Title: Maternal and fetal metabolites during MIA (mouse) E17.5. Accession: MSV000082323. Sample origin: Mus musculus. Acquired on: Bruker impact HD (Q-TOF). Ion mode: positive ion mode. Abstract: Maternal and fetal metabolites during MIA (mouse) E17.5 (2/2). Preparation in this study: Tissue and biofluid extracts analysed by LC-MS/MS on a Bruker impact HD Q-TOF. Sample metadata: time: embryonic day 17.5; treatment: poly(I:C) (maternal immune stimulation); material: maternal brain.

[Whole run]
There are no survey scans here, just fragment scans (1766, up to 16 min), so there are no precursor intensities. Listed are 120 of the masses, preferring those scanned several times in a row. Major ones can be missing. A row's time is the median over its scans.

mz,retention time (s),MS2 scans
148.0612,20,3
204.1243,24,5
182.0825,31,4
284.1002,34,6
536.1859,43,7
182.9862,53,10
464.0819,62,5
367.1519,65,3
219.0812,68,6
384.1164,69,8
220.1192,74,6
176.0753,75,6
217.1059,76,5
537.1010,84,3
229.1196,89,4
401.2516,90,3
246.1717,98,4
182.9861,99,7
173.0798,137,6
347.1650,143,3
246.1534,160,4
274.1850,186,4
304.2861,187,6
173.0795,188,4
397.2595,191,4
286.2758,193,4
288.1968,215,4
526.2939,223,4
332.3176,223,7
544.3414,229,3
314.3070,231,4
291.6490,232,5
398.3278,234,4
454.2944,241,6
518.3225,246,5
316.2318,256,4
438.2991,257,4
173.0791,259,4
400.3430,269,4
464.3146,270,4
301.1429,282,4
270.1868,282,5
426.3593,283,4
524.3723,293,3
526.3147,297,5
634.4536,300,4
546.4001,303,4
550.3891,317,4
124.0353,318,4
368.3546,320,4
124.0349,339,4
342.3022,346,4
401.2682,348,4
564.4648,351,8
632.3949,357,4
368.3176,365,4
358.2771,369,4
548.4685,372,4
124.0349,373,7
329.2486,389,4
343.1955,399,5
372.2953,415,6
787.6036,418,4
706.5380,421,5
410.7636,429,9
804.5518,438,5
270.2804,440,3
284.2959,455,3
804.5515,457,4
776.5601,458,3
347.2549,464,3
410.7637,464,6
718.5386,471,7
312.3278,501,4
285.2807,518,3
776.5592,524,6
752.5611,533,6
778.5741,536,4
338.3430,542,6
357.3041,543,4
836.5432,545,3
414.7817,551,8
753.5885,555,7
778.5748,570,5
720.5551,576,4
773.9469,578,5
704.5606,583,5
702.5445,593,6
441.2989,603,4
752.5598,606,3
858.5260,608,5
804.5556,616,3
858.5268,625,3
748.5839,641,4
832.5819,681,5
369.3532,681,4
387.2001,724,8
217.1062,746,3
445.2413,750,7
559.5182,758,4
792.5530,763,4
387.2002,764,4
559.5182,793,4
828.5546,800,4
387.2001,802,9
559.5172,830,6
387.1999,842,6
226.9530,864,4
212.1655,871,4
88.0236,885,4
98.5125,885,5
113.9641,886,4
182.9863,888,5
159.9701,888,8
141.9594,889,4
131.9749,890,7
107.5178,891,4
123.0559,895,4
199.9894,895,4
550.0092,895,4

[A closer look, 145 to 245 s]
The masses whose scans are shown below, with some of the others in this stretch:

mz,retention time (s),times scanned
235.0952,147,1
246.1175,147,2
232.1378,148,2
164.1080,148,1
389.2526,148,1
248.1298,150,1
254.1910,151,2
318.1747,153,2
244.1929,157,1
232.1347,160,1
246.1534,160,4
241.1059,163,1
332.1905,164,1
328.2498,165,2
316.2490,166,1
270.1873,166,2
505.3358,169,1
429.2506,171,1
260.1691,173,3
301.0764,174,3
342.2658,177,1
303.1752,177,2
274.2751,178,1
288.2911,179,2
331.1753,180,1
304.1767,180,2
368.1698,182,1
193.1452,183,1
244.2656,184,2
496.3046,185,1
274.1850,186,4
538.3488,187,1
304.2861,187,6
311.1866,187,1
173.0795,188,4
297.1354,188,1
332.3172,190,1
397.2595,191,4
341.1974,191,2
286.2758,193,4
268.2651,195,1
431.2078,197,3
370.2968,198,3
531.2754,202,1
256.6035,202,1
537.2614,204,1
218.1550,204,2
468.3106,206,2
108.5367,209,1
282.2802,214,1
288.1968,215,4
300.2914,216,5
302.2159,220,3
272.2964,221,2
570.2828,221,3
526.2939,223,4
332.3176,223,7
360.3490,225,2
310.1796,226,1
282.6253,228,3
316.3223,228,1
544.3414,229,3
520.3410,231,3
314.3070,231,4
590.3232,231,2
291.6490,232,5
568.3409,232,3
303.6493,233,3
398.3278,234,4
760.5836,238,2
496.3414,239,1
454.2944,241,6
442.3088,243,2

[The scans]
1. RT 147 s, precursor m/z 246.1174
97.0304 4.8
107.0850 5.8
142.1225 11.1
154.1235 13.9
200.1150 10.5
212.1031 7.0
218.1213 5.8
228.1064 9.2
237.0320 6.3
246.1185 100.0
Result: Precursor loses H2O to 228.1064. Low-mass fragments fit 154.1235 C9H16NO+.

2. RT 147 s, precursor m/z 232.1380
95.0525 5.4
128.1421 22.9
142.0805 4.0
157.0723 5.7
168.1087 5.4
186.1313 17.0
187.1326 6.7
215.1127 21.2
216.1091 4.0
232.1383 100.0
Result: Precursor loses NH3 to 215.1127.

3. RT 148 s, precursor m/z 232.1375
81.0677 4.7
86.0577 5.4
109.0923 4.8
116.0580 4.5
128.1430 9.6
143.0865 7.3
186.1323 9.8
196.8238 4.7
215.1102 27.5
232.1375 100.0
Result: Best ion formula, uncertain: C11H22NO2S+. This spectrum alone may not be enough to confirm it.

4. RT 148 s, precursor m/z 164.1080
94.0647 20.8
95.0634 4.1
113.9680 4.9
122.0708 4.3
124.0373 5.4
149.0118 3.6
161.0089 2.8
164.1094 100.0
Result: Low-mass fragments fit 94.0647 C6H8N+. Ranked ion formulas (unconfirmed): C10H14NO+, score 0.15.

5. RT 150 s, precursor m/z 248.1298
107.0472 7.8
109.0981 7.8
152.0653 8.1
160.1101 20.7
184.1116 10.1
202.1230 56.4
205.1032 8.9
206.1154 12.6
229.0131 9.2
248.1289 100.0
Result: Ion formula C14H18NO3+; adduct and structure open. A better scan would help confirm this.

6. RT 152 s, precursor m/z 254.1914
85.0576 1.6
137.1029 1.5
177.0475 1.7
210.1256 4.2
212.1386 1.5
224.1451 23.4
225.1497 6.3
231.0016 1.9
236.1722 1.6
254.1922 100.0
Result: Best ion formula, uncertain: C18H24N+. A better scan would help confirm this.
Assigned peaks: 224.1451 C16H18N+ (C2H6 lost); 254.1922 C18H24N+ precursor

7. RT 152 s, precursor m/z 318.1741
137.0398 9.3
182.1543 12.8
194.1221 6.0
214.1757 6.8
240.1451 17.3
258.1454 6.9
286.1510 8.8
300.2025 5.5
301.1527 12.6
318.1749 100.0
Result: Not annotated.

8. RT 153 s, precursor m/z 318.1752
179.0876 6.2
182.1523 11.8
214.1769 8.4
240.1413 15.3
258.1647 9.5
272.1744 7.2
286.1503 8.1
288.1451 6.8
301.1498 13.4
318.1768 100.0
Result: Precursor loses NH3 to 301.1498, CH4O to 286.1503.

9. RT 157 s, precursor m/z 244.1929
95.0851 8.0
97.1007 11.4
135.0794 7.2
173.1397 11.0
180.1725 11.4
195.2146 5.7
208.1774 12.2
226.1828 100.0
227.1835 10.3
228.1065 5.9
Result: Precursor loses H2O to 226.1828.

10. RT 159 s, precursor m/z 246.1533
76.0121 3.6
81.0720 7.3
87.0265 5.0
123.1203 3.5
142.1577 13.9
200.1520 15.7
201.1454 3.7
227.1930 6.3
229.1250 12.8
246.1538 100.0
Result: Best ion formula, uncertain: C12H24NO2S+. A better scan would help confirm this.

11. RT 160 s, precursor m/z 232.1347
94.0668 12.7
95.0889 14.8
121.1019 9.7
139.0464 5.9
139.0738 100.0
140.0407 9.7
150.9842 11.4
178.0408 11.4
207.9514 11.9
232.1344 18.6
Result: Ion formula C14H18NO2+; adduct and structure open. A better scan would help confirm this. Much of the strong signal is not assigned to this ion.

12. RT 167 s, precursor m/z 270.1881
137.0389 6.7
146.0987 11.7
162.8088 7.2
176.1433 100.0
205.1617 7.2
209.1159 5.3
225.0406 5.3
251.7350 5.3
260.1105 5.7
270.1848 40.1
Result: Ranked ion formulas (unconfirmed): C15H28NOS+, score 0.38.

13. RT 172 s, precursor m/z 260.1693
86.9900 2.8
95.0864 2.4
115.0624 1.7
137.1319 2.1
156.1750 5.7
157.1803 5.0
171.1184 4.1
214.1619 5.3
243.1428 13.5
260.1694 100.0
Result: Ion C13H26NO2S+, likely [M+H]+ of C13H25NO2S; structure open. A better scan would help confirm this.
Ranked candidates for C13H25NO2S [M+H]+: CCCCCC=CCCCNC(CS)C(=O)O 0.18; 2-nonyl-1,3-thiazolidine-4-carboxylic acid, CCCCCCCCCC1NC(C(=O)O)CS1 0.04; something else 0.78
Assigned peaks: 86.9900 C3H3OS+ (C10H23NO lost); 95.0864 C7H11+ (C6H15NO2S lost); 137.1319 C10H17+ (C3H9NO2S lost); 156.1750 C10H22N+ (C3H4O2S lost); 214.1619 C12H24NS+ (CH2O2 lost); 243.1428 C13H23O2S+ (NH3 lost); 260.1694 C13H26NO2S+ precursor

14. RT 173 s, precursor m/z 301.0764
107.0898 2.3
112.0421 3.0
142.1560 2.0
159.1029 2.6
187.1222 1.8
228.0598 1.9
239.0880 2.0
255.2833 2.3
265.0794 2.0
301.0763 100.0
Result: Best ion formula, uncertain: C18H15NaOP+. Another ion of the same compound would help confirm this.

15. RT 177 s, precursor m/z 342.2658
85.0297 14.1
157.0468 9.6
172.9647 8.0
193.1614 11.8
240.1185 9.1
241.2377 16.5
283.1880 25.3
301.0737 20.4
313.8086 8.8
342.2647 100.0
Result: Best ion formula, uncertain: C19H36NO4+. This spectrum alone may not be enough to confirm it.

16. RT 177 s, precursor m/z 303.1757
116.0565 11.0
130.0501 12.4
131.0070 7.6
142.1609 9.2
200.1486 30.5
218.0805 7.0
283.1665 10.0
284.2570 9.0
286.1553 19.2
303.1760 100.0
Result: Low-mass fragments fit 130.0501 C5H8NO3+.

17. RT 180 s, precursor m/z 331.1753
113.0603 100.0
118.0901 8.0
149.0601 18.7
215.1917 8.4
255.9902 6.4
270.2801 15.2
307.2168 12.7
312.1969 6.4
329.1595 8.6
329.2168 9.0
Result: Best ion formula, uncertain: C16H27O7+.
Ranked candidates for C16H26O7 [M+H]+: Tetraethylene glycol dimethacrylate, C=C(C)C(=O)OCCOCCOCCOCCOC(=O)C(=C)C 0.39; something else 0.61
Assigned peaks: 113.0603 C6H9O2+; 149.0601 C9H9O2+

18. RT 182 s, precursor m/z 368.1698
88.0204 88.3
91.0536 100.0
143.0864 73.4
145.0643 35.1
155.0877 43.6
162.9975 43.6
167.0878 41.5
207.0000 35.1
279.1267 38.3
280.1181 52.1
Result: Low-mass fragments fit 143.0864 C11H11+, 91.0536 C7H7+. Often a marker: 91.0536 (benzyl or tropylium); isomers are possible.

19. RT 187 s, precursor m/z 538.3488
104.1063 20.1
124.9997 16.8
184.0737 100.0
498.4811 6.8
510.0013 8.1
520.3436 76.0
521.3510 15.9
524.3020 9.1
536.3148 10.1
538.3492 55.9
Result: Probably LPC 18:1;O, C26H52NO8P, as [M+H]+.
Assigned peaks: 104.1063 C5H14NO+; 124.9997 C2H6O4P+; 184.0737 C5H15NO4P+; 520.3436 C26H51NO7P+ (H2O lost); 538.3492 C26H53NO8P+ precursor

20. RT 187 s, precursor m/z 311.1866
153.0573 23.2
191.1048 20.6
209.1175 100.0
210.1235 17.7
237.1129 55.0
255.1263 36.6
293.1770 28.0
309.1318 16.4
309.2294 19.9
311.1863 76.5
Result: Best ion formula, uncertain: C17H27O5+.
Assigned peaks: 209.1175 C12H17O3+ (C5H10O2 lost); 237.1129 C13H17O4+ (C4H10O lost); 293.1770 C17H25O4+ (H2O lost); 311.1863 C17H27O5+ precursor

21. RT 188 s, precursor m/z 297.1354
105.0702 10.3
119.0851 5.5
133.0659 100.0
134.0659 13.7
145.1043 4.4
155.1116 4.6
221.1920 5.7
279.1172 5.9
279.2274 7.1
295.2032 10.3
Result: Low-mass fragments fit 119.0851 C9H11+, 105.0702 C8H9+.

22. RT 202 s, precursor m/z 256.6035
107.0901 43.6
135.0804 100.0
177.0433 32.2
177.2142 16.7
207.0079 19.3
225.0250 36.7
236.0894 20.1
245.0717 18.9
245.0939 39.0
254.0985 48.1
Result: Not annotated.

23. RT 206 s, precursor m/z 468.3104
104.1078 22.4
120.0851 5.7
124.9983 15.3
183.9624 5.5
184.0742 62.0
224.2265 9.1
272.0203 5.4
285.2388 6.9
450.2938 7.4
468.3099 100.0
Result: lysophosphatidylcholine; LPC 14:0; C22H46NO7P; [M+H]+.
Assigned peaks: 104.1078 C5H14NO+; 184.0742 C5H15NO4P+; 468.3099 C22H47NO7P+ precursor

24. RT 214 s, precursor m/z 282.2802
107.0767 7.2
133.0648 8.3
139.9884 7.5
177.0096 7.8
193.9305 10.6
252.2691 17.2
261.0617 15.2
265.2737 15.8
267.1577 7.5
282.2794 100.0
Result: Ion C18H36NO+, likely [M+H]+ of C18H35NO; structure open.

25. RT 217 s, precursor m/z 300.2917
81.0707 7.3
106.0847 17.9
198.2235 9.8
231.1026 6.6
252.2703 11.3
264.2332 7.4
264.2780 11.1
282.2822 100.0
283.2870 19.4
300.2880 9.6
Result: Ion formula C18H38NO2+; adduct and structure open.

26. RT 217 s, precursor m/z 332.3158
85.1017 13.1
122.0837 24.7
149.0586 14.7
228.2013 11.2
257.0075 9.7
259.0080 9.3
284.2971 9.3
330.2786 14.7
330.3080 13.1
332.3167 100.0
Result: Best ion formula, uncertain: C19H42NO3+. A better scan would help confirm this.

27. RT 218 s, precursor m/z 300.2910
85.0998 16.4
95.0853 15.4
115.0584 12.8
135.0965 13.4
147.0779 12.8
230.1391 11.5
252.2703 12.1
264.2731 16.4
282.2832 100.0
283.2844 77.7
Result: Ion formula C18H38NO2+; adduct and structure open.

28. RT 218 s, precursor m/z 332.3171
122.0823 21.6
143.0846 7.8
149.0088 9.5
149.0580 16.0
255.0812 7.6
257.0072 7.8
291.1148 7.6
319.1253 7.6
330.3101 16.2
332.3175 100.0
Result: Best ion formula, uncertain: C19H42NO3+. A better scan would help confirm this.

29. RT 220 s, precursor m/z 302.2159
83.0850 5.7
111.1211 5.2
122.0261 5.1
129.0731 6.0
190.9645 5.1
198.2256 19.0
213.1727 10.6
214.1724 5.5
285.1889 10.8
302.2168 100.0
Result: Best ion formula, uncertain: C16H32NO2S+. A better scan would help confirm this.

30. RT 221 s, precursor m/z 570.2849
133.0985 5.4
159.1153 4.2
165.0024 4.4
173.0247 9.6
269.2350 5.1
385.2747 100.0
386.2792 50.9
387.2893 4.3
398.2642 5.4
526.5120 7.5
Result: Best ion formula, uncertain: C28H45NO9P+. Class: Glycerophospholipids.
Assigned peaks: 387.2893 C25H39O3+ (C3H6NO6P lost)

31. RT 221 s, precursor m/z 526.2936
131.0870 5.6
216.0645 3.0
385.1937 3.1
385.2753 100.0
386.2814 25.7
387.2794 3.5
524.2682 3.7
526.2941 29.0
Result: Lipid: LPE 22:6 (C27H44NO7P, [M+H]+).
Assigned peaks: 385.2753 C25H37O3+ (C2H8NO4P lost); 526.2941 C27H45NO7P+ precursor

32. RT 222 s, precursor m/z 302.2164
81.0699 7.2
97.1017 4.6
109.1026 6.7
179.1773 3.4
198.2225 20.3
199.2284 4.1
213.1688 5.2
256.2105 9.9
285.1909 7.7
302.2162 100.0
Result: Best ion formula, uncertain: C16H32NO2S+. A better scan would help confirm this.
Assigned peaks: 81.0699 C6H9+; 97.1017 C7H13+; 198.2225 C13H28N+ (C3H4O2S lost); 213.1688 C13H25S+ (C3H7NO2 lost); 256.2105 C15H30NS+ (CH2O2 lost); 302.2162 C16H32NO2S+ precursor

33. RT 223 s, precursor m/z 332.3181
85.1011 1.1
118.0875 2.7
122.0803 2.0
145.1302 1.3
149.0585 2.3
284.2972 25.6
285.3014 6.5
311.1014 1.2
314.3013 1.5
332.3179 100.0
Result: Best ion formula, uncertain: C19H42NO3+. A better scan would help confirm this.
Assigned peaks: 85.1011 C6H13+; 118.0875 C5H12NO2+; 284.2972 C18H38NO+ (CH4O2 lost); 332.3179 C19H42NO3+ precursor

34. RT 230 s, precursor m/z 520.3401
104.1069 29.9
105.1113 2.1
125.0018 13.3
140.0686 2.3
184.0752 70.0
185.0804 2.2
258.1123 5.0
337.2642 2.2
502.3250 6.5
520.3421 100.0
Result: Lipid: LPC 18:2 (C26H50NO7P, [M+H]+). The chain is known only by its carbons and double bonds.
Assigned peaks: 104.1069 C5H14NO+; 184.0752 C12H10NO+; 520.3421 C26H51NO7P+ precursor

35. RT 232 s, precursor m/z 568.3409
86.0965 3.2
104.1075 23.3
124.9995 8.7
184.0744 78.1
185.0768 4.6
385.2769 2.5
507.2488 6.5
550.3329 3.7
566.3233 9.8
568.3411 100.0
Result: Level 3: LPC 22:6 | C30H50NO7P | [M+H]+.
Assigned peaks: 86.0965 C5H12N+; 104.1075 C5H14NO+; 124.9995 C2H6O4P+; 184.0744 C5H15NO4P+; 550.3329 C30H49NO6P+ (H2O lost); 568.3411 C30H51NO7P+ precursor

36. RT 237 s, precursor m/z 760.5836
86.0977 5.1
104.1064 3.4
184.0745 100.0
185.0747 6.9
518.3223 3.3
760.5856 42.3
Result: Level 3: PC 34:1 | C42H82NO8P | [M+H]+. Sum composition; the individual chains are not resolved.
Assigned peaks: 184.0745 C5H15NO4P+; 760.5856 C42H83NO8P+ precursor

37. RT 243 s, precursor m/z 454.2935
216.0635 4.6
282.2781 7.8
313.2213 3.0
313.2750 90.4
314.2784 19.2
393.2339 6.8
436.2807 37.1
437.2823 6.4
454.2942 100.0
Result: LPE 16:0, C21H44NO7P, [M+H]+; lysophosphatidylethanolamine by its class-specific fragments. The spectrum gives chain length, not branching or attachment site.
Assigned peaks: 216.0635 C5H15NO6P+; 282.2781 C18H36NO+ (C3H9O6P lost); 313.2750 C19H37O3+ (C2H8NO4P lost); 436.2807 C21H43NO6P+ (H2O lost); 454.2942 C21H45NO7P+ precursor

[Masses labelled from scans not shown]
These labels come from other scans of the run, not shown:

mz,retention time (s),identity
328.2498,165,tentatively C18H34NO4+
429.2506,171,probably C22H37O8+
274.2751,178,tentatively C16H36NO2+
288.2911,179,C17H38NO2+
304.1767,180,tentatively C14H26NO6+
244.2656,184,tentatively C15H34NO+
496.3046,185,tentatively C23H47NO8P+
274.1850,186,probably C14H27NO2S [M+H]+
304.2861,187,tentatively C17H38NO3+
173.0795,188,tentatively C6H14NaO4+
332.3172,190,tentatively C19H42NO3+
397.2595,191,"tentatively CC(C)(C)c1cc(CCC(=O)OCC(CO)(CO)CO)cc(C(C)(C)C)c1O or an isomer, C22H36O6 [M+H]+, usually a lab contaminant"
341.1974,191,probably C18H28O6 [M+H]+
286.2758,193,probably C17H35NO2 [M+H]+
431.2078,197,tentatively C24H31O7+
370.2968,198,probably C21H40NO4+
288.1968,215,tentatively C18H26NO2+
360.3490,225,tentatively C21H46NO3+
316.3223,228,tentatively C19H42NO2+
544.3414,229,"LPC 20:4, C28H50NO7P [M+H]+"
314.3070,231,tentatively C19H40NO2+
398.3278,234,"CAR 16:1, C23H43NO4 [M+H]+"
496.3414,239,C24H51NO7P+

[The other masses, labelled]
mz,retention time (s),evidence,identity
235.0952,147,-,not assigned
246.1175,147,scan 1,not assigned
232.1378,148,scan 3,tentatively C11H22NO2S+
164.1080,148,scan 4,not assigned
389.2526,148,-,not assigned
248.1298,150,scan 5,probably C14H18NO3+
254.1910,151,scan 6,tentatively C18H24N+
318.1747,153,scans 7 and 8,not assigned
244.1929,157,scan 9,not assigned
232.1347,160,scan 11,probably C14H18NO2+ (the spectrum may be mixed)
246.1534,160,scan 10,tentatively C12H24NO2S+
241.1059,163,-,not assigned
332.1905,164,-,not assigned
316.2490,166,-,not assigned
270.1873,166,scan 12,not assigned
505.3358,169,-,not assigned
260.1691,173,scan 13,probably C13H25NO2S [M+H]+
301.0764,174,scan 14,tentatively C18H15NaOP+
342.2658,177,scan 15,tentatively C19H36NO4+
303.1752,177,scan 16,not assigned
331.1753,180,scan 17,tentatively C16H27O7+
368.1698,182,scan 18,not assigned
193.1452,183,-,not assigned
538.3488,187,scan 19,"likely LPC 18:1;O, C26H52NO8P [M+H]+"
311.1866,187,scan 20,tentatively C17H27O5+
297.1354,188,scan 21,not assigned
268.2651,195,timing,probably [M+H-H2O]+ of the molecule that gives 286.2758 (C17H35NO2)
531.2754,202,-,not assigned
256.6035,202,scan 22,not assigned
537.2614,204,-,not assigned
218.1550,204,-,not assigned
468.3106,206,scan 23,"LPC 14:0, C22H46NO7P [M+H]+"
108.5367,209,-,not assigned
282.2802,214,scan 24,probably C18H35NO [M+H]+
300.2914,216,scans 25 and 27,probably C18H38NO2+
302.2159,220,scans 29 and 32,tentatively C16H32NO2S+
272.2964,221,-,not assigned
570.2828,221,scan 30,tentatively C28H45NO9P+
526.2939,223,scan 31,"LPE 22:6, C27H44NO7P [M+H]+"
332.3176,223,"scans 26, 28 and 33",tentatively C19H42NO3+
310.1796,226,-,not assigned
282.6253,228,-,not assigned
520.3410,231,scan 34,"LPC 18:2, C26H50NO7P [M+H]+"
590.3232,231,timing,probably [M+Na]+ of the molecule that gives 568.3409 (LPC 22:6)
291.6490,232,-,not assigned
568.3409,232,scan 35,"LPC 22:6, C30H50NO7P [M+H]+"
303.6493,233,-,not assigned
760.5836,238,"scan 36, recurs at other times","PC 34:1, C42H82NO8P [M+H]+ (perhaps background, or a peak's tail)"
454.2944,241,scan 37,"LPE 16:0, C21H44NO7P [M+H]+"
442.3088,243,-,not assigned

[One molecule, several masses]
- At 193 s, 2 masses probably come from one molecule, C17H35NO2: 286.2758 [M+H]+ and 268.2651 [M+H-H2O]+.
- At 232 s, 2 masses probably come from one molecule, LPC 22:6 (C30H50NO7P): 568.3409 [M+H]+ and 590.3232 [M+Na]+.